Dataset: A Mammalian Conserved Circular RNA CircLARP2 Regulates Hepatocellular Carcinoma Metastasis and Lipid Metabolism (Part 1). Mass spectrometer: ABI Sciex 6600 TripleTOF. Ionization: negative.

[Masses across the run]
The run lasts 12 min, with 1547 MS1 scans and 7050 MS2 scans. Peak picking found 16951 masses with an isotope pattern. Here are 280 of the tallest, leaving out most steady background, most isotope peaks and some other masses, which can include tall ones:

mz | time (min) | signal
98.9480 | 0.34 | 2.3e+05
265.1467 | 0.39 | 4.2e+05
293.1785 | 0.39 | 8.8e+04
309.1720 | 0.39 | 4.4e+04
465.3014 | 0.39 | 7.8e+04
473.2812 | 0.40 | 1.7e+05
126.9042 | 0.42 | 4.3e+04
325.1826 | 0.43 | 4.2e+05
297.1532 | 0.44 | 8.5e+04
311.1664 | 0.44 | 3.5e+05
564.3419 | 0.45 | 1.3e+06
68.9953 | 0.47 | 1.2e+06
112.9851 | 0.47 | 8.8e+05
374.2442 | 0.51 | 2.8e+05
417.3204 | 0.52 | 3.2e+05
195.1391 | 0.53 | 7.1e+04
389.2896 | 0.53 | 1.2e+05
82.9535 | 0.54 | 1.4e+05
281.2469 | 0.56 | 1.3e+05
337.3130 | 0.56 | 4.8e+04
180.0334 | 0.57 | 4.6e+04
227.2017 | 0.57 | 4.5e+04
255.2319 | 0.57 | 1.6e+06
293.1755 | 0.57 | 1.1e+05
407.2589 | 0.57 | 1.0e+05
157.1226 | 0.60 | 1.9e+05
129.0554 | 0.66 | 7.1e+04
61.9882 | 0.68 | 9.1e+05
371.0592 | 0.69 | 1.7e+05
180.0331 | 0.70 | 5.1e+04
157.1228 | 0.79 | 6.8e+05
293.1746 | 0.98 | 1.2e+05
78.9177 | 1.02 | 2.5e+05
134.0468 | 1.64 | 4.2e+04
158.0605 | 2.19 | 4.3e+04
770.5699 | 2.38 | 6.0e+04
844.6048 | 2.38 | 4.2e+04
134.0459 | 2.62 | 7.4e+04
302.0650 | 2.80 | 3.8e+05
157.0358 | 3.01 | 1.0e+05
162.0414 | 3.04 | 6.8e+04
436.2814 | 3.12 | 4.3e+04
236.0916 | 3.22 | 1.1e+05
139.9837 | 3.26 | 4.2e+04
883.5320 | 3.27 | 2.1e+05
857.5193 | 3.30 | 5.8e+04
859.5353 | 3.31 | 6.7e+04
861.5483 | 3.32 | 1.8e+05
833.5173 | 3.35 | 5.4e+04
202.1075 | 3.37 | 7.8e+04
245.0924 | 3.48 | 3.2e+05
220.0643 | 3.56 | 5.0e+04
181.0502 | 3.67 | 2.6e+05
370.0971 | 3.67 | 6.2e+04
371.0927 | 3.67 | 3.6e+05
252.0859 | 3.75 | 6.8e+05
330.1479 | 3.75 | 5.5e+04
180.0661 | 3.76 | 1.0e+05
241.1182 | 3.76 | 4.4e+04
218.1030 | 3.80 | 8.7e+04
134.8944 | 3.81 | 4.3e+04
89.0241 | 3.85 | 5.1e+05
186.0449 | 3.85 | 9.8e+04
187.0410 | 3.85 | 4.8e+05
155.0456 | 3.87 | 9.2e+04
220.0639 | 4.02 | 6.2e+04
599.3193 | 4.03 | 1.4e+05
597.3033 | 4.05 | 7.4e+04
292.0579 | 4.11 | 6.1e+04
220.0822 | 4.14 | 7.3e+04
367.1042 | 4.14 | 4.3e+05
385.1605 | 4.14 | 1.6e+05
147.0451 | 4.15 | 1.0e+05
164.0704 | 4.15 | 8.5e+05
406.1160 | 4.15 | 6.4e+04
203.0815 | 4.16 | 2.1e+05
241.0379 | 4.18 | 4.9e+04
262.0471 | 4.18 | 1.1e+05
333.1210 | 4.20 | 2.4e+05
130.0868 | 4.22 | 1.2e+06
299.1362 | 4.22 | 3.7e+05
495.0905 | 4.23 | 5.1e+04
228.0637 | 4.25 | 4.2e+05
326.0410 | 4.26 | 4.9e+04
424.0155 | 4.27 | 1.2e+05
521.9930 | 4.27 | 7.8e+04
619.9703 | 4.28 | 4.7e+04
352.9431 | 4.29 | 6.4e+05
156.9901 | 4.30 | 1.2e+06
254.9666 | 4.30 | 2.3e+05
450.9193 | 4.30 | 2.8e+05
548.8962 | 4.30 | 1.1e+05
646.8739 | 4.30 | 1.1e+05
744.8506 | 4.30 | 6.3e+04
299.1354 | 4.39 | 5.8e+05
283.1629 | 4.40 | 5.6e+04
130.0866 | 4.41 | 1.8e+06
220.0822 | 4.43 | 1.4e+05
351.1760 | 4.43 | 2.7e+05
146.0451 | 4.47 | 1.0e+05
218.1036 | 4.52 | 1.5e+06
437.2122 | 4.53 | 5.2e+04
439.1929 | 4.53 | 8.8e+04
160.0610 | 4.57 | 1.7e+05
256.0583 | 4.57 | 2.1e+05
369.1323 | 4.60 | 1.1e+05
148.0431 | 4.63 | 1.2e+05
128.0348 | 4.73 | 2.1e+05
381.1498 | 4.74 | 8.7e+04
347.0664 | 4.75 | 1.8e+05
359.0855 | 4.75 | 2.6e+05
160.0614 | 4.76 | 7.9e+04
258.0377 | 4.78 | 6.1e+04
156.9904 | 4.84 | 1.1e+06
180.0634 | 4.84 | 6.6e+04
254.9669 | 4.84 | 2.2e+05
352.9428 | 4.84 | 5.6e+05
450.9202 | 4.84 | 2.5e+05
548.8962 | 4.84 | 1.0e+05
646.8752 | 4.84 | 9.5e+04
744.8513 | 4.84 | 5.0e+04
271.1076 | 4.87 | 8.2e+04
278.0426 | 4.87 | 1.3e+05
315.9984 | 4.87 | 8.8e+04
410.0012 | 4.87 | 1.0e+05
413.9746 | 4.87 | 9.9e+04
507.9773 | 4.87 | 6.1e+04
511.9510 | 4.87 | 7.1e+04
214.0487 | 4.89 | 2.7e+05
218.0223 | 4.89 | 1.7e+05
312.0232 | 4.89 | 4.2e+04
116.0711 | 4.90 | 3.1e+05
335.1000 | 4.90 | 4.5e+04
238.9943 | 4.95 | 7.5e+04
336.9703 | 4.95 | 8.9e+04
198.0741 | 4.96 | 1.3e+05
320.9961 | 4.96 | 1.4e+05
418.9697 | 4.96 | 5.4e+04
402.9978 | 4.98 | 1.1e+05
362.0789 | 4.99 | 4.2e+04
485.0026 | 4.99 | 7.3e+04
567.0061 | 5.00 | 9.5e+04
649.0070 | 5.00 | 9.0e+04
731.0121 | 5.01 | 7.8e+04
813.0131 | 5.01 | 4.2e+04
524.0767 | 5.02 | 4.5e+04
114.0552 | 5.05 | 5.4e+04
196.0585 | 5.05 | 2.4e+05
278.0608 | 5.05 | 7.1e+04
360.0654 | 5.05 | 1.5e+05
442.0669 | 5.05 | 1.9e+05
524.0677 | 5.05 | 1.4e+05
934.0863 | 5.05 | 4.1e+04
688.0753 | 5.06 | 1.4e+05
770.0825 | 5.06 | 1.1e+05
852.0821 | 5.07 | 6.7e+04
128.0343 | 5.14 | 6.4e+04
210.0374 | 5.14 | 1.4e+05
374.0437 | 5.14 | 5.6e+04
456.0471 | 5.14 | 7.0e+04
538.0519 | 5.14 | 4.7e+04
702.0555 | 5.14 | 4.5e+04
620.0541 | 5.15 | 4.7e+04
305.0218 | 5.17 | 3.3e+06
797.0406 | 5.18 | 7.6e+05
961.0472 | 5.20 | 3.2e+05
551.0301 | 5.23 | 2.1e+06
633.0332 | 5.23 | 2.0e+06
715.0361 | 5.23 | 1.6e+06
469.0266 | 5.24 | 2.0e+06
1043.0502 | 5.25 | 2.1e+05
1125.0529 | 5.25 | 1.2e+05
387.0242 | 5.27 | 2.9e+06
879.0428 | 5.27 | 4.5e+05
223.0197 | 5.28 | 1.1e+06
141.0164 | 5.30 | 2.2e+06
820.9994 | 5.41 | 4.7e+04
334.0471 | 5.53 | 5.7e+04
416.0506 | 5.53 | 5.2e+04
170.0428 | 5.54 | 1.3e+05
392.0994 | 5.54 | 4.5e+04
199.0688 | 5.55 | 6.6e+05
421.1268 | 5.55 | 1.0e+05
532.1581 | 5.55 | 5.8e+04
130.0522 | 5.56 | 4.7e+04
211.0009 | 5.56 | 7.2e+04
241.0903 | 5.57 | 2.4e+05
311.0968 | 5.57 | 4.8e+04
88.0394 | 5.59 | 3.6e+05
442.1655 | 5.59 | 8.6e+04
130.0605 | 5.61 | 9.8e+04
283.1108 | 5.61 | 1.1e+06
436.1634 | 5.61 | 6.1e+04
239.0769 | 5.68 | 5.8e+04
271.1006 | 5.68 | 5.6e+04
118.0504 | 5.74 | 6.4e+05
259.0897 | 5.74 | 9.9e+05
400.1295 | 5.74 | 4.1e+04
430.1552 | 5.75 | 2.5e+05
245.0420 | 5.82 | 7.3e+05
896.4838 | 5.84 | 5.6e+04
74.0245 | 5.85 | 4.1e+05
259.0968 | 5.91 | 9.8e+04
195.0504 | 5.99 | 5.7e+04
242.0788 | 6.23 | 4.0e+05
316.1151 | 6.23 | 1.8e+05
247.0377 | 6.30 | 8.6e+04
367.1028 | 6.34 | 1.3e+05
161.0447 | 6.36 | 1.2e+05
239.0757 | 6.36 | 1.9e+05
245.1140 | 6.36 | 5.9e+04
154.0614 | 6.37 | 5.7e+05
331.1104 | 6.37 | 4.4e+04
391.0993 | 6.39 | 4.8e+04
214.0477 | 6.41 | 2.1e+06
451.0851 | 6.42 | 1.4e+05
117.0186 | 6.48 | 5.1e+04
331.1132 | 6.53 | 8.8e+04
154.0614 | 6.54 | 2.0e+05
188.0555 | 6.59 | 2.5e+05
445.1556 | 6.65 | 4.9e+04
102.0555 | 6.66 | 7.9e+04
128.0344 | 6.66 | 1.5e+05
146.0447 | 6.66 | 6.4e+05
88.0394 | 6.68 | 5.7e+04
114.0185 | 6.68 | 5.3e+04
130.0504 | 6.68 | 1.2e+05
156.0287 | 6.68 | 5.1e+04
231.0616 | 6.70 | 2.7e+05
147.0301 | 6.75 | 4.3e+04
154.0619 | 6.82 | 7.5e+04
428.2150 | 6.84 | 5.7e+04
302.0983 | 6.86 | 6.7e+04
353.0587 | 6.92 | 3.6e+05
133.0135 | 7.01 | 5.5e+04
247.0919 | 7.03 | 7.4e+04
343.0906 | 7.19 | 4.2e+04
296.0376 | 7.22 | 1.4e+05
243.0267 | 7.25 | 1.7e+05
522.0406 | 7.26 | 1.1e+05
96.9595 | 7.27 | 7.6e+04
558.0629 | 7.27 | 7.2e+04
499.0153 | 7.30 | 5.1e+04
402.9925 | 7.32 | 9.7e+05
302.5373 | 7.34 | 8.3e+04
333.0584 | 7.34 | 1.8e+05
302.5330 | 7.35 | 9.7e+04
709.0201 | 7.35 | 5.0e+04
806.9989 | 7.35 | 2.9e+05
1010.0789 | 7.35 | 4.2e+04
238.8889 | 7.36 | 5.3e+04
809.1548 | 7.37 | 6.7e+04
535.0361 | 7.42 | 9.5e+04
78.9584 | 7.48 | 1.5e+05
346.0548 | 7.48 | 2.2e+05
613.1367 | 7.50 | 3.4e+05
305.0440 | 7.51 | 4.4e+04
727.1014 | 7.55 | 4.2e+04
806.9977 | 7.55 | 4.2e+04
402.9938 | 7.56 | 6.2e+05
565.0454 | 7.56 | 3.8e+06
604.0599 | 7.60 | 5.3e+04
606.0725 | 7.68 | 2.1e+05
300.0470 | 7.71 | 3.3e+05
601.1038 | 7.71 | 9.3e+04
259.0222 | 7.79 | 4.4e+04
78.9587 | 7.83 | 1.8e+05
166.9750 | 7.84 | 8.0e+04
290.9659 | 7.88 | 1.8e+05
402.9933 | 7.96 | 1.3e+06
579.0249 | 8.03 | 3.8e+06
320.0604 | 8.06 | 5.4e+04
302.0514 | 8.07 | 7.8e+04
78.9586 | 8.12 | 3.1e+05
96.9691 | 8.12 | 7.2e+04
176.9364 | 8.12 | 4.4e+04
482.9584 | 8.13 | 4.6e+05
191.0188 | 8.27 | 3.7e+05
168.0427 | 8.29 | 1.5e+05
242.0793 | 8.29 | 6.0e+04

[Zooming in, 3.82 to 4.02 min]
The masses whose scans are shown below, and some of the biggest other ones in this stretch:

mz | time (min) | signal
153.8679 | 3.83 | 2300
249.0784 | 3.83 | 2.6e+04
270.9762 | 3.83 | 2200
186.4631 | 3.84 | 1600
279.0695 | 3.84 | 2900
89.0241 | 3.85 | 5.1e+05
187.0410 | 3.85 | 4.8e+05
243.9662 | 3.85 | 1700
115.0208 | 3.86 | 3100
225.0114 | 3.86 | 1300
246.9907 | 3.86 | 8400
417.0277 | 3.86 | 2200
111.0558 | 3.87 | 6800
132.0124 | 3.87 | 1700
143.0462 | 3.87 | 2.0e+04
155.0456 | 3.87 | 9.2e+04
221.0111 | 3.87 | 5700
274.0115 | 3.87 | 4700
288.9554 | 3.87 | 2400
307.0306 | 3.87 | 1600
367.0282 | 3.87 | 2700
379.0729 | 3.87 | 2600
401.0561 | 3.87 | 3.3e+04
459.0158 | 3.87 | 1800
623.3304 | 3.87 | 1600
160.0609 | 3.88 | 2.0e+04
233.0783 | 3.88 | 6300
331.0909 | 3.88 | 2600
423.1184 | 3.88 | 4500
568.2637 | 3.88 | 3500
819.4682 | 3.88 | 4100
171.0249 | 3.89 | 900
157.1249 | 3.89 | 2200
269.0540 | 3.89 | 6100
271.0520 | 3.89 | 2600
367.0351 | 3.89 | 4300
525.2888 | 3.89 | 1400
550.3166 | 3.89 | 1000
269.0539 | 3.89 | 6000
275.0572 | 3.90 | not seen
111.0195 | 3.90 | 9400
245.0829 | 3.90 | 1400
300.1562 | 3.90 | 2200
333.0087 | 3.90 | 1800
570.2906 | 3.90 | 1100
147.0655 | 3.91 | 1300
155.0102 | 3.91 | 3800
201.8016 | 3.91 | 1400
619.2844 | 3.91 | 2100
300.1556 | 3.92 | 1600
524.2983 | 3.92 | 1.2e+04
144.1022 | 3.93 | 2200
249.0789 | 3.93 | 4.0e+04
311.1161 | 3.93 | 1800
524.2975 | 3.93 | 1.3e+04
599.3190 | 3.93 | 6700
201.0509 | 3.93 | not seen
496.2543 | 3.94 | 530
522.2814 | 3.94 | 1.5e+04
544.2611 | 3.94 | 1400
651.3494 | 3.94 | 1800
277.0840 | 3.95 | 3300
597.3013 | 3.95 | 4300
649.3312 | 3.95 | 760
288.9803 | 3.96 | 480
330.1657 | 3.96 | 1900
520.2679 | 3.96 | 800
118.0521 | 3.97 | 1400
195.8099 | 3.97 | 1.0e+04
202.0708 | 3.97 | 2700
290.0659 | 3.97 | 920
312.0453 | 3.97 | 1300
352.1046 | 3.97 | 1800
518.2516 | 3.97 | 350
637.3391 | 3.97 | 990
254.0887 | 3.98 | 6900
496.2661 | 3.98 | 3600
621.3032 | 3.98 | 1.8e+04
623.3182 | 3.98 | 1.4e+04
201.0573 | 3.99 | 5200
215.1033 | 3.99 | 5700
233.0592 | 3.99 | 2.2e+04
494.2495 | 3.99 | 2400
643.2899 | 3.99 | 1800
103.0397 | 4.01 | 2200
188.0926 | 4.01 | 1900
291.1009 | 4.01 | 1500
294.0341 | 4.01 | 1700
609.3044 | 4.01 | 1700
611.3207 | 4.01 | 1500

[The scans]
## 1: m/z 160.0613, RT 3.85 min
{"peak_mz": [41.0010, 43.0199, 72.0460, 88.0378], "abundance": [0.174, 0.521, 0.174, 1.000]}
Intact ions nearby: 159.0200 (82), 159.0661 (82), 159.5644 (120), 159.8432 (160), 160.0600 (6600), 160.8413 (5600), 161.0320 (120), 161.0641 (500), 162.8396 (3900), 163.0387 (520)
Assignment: Ion formula C6H10NO4-; adduct and structure open. This scan alone may not settle the call. Much of the strong signal is not assigned to this ion.

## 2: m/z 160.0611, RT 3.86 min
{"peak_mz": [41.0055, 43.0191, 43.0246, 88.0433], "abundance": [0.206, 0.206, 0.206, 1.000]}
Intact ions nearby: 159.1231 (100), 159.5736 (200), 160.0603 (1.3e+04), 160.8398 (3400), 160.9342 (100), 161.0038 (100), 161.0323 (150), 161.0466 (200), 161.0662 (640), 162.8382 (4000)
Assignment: Ion formula C6H10NO4-; adduct and structure open. This scan alone may not settle the call. Much of the strong signal is not assigned to this ion.

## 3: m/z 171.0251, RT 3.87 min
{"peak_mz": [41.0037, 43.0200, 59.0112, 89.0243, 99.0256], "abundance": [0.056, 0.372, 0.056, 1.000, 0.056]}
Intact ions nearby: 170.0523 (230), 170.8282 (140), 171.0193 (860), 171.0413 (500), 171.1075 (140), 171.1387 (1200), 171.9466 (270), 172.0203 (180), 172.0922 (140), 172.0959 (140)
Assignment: Fragments with one fitting formula: 43.0200 C2H3O-, 41.0037 C2HO-. Formula candidates: C4H12O3PS- 0.61.

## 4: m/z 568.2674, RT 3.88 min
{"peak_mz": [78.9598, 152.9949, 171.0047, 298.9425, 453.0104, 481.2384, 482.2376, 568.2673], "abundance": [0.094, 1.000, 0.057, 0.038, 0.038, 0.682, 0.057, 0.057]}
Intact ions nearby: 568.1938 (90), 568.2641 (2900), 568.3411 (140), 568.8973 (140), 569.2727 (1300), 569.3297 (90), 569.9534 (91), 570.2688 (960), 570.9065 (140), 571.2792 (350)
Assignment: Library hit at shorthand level: LPS 22:6 | C28H44NO9P | [M-H]-.
Peak assignments: 568.2673 = C28H43NO9P- precursor; 171.0047 = C3H8O6P-; 152.9949 = C3H6O5P-

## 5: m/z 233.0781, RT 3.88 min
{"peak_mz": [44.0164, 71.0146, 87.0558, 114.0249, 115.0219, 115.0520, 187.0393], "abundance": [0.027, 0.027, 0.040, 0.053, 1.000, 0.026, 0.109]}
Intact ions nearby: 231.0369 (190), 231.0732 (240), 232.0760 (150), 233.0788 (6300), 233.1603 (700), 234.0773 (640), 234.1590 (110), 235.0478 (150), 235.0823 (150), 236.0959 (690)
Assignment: Formula candidates: C9H17N2OS2- 0.34.

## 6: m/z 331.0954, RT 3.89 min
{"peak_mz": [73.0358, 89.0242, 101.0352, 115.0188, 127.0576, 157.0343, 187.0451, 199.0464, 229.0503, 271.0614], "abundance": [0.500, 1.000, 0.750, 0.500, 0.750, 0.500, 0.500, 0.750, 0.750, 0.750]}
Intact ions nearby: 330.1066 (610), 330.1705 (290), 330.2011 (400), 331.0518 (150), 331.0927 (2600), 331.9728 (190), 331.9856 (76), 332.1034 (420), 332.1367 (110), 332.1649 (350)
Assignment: Fragments with one fitting formula: 89.0242 C3H5O3-.

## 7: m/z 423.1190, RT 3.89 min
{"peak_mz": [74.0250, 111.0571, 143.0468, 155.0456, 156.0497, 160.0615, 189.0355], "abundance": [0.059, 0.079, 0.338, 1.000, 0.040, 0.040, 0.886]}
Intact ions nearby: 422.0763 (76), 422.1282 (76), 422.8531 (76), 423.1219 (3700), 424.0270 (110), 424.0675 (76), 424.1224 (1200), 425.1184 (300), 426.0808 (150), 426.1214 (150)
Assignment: Fragments with one fitting formula: 111.0571 C5H7N2O-, 74.0250 C2H4NO2-.

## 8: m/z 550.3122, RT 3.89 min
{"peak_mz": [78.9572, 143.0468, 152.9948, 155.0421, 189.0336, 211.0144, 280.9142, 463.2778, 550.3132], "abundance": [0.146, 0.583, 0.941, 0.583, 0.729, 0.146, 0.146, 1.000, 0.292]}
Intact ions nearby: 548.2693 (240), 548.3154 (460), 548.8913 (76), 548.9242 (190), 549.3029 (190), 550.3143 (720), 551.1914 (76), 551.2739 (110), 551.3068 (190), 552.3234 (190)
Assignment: Ion formula C26H49NO9P-; adduct and structure open. This scan alone may not settle the call. (p = 0.95).
Peak assignments: 550.3132 = C26H49NO9P- precursor; 152.9948 = C3H6O5P-; 143.0468 = C3H12O4P-

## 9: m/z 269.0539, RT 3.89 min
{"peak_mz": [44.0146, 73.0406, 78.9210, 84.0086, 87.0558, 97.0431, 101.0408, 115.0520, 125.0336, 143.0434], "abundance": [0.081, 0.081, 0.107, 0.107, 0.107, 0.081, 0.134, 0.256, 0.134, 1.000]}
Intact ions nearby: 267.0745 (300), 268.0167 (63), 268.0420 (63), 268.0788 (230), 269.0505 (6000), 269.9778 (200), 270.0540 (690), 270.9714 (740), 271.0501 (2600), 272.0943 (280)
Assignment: Ion C8H14ClN2O6-, likely [M+Cl]- of C8H14N2O6; structure open.

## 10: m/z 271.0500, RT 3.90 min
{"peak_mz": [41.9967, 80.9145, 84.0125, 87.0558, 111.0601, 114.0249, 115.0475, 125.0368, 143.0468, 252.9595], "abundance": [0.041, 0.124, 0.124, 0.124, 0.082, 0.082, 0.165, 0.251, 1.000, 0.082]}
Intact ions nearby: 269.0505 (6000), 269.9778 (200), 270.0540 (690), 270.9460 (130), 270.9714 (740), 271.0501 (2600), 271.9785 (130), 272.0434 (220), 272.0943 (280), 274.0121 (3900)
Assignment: Best ion formula, uncertain: C8H14ClN2O6-. What was isolated is the M+2 isotope of that ion. (p = 0.61)

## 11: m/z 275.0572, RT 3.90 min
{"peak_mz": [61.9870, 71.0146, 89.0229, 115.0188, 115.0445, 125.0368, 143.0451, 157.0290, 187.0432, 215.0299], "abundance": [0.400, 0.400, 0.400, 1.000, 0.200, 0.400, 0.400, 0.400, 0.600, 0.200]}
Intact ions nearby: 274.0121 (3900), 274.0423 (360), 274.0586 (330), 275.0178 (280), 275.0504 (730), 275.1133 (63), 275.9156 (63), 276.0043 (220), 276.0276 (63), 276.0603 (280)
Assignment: Fragments with one fitting formula: 89.0229 C3H5O3-, 71.0146 C3H3O2-.

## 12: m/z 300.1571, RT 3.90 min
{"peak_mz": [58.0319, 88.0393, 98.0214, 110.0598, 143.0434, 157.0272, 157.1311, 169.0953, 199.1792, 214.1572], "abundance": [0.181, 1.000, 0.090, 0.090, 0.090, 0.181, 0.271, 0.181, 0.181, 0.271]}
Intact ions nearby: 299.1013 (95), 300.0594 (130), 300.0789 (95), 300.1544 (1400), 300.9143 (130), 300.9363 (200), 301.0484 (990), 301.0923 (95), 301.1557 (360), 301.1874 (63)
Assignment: Ion C13H22N3O5-, likely [M-H]- of C13H23N3O5; structure open. This scan alone may not settle the call. (p = 0.74).
Peak assignments: 110.0598 = C6H8NO-; 88.0393 = C3H6NO2-
Possible structures for C13H23N3O5 [M-H]- (probability): (Ac)2-Lys-Ala, CC(=O)NCCCCC(NC(C)=O)C(=O)NC(C)C(=O)O 0.12; something else 0.88

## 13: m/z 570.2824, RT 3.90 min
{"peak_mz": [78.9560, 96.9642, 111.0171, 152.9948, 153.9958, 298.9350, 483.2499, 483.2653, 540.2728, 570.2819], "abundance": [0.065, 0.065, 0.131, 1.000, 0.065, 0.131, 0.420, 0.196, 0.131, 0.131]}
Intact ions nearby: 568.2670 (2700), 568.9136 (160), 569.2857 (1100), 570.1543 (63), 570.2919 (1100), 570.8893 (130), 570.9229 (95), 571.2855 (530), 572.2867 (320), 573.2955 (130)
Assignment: A weak lead: LPS 22:5, C28H46NO9P, [M-H]-. (p = 0.52).
Peak assignments: 570.2819 = C28H45NO9P- precursor; 540.2728 = C27H43NO8P-; 483.2499 = C25H40O7P-; 152.9948 = C3H6O5P-

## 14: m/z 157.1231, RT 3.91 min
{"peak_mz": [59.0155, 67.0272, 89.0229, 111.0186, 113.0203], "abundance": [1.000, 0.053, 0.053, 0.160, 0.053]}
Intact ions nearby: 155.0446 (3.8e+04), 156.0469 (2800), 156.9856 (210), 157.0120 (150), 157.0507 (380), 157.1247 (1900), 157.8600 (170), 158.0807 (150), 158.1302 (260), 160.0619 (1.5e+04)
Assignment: Ion C9H17O2-, likely [M-H]- of C9H18O2; structure open. Much of the strong signal is not assigned to this ion.

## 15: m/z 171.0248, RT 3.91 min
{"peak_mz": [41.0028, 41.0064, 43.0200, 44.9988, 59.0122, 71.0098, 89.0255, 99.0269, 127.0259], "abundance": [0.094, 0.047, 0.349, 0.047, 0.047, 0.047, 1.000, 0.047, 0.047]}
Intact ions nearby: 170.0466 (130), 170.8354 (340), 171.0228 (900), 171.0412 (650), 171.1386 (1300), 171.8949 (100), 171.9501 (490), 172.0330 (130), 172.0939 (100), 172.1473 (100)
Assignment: Fragments with one fitting formula: 43.0200 C2H3O-, 41.0028 C2HO-. Formula candidates: C4H12O3PS- 0.62. The spectrum may be mixed.

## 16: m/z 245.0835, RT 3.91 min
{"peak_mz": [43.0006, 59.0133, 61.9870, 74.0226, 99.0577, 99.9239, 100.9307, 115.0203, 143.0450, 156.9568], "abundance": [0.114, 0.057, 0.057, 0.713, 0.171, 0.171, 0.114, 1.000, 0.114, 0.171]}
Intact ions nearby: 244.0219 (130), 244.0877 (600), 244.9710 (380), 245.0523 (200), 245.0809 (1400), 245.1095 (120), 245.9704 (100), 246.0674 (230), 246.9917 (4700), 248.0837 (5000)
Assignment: Fragments with one fitting formula: 99.0577 C4H7N2O-, 59.0133 C2H3O2-.

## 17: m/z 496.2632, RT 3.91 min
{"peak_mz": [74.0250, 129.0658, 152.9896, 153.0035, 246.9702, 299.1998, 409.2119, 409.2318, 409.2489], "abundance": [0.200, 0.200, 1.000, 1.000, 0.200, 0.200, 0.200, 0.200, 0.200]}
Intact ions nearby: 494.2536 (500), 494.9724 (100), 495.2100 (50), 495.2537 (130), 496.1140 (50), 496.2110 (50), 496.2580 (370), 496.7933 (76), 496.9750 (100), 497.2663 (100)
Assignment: Best ion formula, uncertain: C22H43NO9P-. This scan alone may not settle the call.

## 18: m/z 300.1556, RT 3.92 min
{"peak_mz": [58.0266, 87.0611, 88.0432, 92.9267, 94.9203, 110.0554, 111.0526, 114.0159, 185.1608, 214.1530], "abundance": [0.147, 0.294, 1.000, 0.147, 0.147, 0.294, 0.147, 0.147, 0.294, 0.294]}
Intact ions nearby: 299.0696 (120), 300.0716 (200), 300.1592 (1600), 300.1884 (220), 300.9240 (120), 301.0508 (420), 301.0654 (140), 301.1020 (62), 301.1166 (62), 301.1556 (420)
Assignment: Best ion formula, uncertain: C13H22N3O5-. This scan alone may not settle the call. Much of the strong signal is not assigned to this ion.

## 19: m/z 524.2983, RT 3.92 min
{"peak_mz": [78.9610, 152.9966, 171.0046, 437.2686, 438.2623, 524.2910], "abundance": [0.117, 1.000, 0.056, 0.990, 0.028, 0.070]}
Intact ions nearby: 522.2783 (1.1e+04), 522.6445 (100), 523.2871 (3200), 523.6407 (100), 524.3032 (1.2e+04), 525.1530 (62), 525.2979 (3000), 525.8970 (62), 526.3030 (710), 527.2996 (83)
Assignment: C24H48NO9P, seen as [M-H]-: LPS 18:0.
Peak assignments: 437.2686 = C21H42O7P-; 152.9966 = C3H6O5P-

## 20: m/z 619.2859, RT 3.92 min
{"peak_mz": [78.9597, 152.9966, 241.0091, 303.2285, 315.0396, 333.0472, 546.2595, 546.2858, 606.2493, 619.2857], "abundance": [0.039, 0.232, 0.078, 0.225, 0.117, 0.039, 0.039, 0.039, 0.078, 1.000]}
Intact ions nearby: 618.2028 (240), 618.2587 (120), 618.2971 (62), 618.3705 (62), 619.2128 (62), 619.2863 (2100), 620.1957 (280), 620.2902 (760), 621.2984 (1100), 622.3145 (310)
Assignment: A weak lead: LPI 20:4, C29H49O12P, [M-H]-.

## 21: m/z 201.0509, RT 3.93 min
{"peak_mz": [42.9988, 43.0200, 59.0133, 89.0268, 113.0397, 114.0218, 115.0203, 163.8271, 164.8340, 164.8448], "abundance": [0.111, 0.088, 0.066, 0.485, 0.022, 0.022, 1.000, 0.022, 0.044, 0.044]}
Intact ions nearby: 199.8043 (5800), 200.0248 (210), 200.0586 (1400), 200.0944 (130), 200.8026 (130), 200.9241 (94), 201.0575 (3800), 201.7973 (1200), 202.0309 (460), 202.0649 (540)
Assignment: Best ion formula, uncertain: C7H9N2O5-. This ion alone may not settle the call. Much of the strong signal is not assigned to this ion.

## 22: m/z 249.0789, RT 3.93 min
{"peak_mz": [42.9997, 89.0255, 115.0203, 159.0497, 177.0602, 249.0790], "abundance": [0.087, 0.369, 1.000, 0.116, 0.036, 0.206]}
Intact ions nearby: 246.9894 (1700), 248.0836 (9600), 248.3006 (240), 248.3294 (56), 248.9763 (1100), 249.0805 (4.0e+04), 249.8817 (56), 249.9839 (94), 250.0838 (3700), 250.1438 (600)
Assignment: Formula candidates: C10H17O5S- 0.45.

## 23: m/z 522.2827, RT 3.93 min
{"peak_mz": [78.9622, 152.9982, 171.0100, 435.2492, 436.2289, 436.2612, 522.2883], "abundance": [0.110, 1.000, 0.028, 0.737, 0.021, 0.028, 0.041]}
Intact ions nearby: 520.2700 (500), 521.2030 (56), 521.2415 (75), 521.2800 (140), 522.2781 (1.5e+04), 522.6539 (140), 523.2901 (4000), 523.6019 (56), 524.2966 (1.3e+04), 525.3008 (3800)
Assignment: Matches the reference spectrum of LPS 18:1: C24H46NO9P, ion [M-H]-.
Peak assignments: 522.2883 = C24H45NO9P- precursor; 435.2492 = C21H40O7P-

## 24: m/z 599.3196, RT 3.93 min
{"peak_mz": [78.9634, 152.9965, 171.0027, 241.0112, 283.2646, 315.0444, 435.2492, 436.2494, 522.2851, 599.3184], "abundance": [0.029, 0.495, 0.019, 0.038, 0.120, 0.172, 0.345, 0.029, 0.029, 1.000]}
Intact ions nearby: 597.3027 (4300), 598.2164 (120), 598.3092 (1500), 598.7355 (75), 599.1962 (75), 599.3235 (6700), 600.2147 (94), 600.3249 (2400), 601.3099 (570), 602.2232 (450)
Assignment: Lipid: LPI 18:0 (C27H53O12P, [M-H]-).
Peak assignments: 599.3184 = C27H52O12P- precursor; 435.2492 = C21H40O7P-; 283.2646 = C18H35O2-; 241.0112 = C6H10O8P-; 152.9965 = C3H6O5P-

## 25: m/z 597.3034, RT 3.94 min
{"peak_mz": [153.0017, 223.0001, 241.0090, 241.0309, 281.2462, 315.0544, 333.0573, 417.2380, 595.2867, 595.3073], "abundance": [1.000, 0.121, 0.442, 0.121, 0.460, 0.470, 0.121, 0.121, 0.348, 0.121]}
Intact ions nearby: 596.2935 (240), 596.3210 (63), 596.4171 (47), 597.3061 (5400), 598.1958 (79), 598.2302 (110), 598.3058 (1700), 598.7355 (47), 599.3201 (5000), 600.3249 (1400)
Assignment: Level 3: LPI 18:1 | C27H51O12P | [M-H]-. The chain is known only by its carbons and double bonds.
Peak assignments: 417.2380 = C21H38O6P-; 333.0573 = C9H18O11P-; 281.2462 = C18H33O2-; 223.0001 = C6H8O7P-

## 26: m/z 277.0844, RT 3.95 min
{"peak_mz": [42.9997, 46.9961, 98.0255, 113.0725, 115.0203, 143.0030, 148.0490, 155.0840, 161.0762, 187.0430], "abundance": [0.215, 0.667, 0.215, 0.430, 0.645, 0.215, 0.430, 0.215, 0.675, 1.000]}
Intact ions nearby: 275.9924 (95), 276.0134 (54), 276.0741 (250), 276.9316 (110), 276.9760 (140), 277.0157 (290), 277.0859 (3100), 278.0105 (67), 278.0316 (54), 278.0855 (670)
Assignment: Fragments with one fitting formula: 113.0725 C5H9N2O-, 98.0255 C4H4NO2-.

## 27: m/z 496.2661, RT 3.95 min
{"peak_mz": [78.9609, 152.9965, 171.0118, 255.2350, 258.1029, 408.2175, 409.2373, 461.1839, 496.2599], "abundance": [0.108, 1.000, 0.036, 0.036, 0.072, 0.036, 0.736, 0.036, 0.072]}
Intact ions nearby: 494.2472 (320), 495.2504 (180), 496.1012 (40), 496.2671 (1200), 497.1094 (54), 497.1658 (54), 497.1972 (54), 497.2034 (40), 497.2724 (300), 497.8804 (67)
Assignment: Likely the lipid LPS 16:0 (C22H44NO9P, [M-H]-). (p = 0.86).
Peak assignments: 409.2373 = C19H38O7P-; 152.9965 = C3H6O5P-

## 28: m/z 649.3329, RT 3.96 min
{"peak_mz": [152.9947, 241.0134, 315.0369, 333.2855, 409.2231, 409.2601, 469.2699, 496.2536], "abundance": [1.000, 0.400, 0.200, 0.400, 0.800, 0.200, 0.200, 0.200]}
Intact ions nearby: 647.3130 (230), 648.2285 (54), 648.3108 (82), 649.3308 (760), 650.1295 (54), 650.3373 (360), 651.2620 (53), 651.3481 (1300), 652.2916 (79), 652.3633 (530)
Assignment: Mass differences fit C6H12O6 to 469.2699. Formula candidates: C33H49N2O11- 0.09.

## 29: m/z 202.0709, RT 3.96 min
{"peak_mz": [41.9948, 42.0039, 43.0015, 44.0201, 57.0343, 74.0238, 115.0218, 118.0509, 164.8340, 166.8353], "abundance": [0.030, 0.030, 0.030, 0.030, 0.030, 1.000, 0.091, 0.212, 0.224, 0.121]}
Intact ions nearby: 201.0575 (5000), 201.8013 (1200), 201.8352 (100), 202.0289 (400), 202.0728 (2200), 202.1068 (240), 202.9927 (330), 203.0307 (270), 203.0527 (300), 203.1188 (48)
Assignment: Best ion formula, uncertain: C8H12NO5-. (p = 0.59).
Peak assignments: 118.0509 = C4H8NO3-; 74.0238 = C2H4NO2-

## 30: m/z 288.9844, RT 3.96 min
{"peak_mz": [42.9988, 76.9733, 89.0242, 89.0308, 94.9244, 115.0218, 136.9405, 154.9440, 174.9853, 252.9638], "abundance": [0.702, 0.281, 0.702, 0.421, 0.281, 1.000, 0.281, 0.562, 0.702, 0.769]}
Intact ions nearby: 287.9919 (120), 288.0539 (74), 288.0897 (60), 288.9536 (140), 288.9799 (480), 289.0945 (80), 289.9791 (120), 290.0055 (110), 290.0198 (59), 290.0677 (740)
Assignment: Likely inorganic or metal-containing ion. This scan alone may not settle the call. (p = 0.71)

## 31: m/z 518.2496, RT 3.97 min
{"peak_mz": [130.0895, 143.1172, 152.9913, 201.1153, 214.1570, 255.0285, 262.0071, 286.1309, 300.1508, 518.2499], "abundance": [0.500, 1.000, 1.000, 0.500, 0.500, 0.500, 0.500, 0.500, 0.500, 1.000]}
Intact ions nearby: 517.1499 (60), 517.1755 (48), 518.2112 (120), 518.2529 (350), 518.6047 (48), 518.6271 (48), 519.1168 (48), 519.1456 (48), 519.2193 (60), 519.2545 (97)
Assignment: Appears at about the same time as scan 27, and the two masses fit one molecule, C22H44NO9P, as [M-H]- there and [M+Na-2H]- here. That would make the ion C22H42NNaO9P-.
Peak assignments: 518.2499 = C22H42NNaO9P- precursor; 286.1309 = C13H20NO6-; 214.1570 = C13H21NNa-

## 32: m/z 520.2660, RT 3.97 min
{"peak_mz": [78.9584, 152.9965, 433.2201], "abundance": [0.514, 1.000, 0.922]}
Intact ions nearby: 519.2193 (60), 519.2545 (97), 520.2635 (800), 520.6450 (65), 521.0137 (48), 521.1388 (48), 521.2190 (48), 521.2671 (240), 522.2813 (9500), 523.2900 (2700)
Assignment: Likely the lipid LPS 18:2 (C24H44NO9P, [M-H]-). (p = 0.81).
Peak assignments: 152.9965 = C3H6O5P-; 78.9584 = O3P-

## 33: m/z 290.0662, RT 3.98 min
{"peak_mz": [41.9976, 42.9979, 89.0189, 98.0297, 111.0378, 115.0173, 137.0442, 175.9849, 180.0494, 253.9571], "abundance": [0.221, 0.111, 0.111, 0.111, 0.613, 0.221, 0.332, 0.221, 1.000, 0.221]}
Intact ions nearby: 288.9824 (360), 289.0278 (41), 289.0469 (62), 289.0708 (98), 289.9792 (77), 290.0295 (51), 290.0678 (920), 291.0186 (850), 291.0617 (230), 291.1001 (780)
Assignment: Best ion formula, uncertain: C9H13ClN5O4-. This ion alone may not settle the call.

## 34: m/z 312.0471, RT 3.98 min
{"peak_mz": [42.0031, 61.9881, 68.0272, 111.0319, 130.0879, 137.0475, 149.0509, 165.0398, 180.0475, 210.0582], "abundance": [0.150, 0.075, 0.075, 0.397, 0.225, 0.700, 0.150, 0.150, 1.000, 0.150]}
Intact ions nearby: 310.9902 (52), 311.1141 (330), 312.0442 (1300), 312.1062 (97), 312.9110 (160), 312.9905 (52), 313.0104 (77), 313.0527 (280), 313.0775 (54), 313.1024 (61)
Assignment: Formula candidates: C12H14N3O3S2- 0.60; C14H15ClNO3S- 0.25. Top candidate: [M-H]- of C12H15N3O3S2. If C12H14N3O3S2-: peaks explained: 210.0582 C10H12NO2S-, 180.0475 C9H10NOS-.

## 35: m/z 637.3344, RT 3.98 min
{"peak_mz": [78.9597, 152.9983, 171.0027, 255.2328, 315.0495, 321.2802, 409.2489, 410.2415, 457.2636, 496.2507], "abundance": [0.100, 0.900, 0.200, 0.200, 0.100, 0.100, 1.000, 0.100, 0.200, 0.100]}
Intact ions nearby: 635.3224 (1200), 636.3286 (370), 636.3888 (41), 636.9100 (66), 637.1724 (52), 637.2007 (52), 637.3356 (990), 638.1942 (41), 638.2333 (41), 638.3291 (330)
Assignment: Ion formula C30H54O12P-; adduct and structure open. This scan alone may not settle the call.

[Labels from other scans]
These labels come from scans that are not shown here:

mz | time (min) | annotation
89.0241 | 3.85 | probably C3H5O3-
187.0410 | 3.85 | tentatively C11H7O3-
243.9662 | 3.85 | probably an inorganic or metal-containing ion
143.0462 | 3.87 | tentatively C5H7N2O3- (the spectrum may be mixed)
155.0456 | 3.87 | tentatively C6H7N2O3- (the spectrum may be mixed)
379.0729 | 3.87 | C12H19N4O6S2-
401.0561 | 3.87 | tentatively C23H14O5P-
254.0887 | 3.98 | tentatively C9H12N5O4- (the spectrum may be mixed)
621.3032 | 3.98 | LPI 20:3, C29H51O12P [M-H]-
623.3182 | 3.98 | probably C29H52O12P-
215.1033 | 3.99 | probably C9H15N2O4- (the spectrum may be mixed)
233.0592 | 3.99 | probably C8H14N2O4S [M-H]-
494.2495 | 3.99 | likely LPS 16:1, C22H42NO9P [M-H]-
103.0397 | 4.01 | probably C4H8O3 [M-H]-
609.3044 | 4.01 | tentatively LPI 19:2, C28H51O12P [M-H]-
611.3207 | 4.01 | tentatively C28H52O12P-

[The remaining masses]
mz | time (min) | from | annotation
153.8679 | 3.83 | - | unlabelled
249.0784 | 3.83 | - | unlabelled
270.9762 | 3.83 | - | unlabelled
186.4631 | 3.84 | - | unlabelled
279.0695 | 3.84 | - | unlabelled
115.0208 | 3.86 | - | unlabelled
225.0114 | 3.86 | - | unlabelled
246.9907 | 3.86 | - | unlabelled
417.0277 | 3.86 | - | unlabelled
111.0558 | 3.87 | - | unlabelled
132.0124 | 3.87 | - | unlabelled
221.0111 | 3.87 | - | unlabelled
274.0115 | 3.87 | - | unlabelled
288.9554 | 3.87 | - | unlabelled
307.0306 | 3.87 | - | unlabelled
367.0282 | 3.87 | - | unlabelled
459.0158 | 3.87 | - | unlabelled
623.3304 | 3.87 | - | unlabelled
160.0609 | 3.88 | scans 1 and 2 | probably C6H10NO4- (the spectrum may be mixed)
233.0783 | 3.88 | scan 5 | unlabelled
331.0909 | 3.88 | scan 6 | unlabelled
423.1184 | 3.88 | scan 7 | unlabelled
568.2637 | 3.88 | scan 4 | putatively LPS 22:6, C28H44NO9P [M-H]-
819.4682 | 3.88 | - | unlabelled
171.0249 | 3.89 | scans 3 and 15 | unlabelled
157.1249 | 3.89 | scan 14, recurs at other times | probably C9H18O2 [M-H]- (the spectrum may be mixed) (perhaps background, or a peak's tail)
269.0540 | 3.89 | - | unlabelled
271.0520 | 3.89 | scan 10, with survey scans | probably an isotope peak of 269.0540
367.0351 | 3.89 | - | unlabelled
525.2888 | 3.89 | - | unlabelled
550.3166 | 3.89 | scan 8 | probably C26H49NO9P-
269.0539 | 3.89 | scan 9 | probably C8H14N2O6 [M+Cl]-
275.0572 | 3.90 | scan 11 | unlabelled
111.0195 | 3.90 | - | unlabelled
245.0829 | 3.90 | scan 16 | unlabelled
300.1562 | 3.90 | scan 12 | probably C13H23N3O5 [M-H]-
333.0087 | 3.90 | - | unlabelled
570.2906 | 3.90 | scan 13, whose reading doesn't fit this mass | unlabelled
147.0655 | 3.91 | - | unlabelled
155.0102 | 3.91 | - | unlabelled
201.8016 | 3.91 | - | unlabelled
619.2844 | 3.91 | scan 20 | tentatively LPI 20:4, C29H49O12P [M-H]-
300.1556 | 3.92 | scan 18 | tentatively C13H22N3O5- (the spectrum may be mixed)
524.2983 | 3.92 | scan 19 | putatively LPS 18:0, C24H48NO9P [M-H]-
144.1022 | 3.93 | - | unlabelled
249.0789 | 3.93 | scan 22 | unlabelled
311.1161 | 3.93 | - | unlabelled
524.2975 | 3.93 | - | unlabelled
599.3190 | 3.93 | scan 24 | LPI 18:0, C27H53O12P [M-H]-
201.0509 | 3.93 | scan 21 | tentatively C7H9N2O5- (the spectrum may be mixed) (not in the survey scan, so doubtful)
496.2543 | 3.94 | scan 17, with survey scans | probably an isotope peak of 494.2564, and not the ion that its scan alone suggests
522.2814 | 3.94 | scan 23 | putatively LPS 18:1, C24H46NO9P [M-H]-
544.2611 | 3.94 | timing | probably [M+Na-2H]- of the molecule that gives 522.2814 (putatively LPS 18:1)
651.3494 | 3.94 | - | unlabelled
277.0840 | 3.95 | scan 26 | unlabelled
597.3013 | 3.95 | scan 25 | LPI 18:1, C27H51O12P [M-H]-
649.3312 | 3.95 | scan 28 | unlabelled
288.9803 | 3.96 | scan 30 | probably an inorganic or metal-containing ion
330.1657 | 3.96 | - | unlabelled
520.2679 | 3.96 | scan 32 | likely LPS 18:2, C24H44NO9P [M-H]-
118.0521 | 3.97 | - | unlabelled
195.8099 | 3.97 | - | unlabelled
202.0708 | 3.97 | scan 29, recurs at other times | tentatively C8H12NO5- (perhaps background, or a peak's tail)
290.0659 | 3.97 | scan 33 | tentatively C9H13ClN5O4-
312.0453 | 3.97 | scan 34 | unlabelled
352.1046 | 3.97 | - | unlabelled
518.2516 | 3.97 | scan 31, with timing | probably [M+Na-2H]- of the molecule that gives 496.2661 (likely LPS 16:0)
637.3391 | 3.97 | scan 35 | probably C30H54O12P-
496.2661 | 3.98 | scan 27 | likely LPS 16:0, C22H44NO9P [M-H]-
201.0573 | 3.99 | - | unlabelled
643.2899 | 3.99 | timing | probably [M+Na-2H]- of the molecule that gives 621.3032 (LPI 20:3)
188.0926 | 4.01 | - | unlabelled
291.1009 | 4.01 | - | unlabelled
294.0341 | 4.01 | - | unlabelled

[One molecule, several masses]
- At 3.94 min, 2 masses probably come from one molecule, putatively LPS 18:1 (C24H46NO9P): 522.2814 [M-H]- and 544.2611 [M+Na-2H]-.
- At 3.98 min, 2 masses probably come from one molecule, likely LPS 16:0 (C22H44NO9P): 496.2661 [M-H]- and 518.2516 [M+Na-2H]-.
- At 3.98 min, 2 masses probably come from one molecule, LPI 20:3 (C29H51O12P): 621.3032 [M-H]- and 643.2899 [M+Na-2H]-.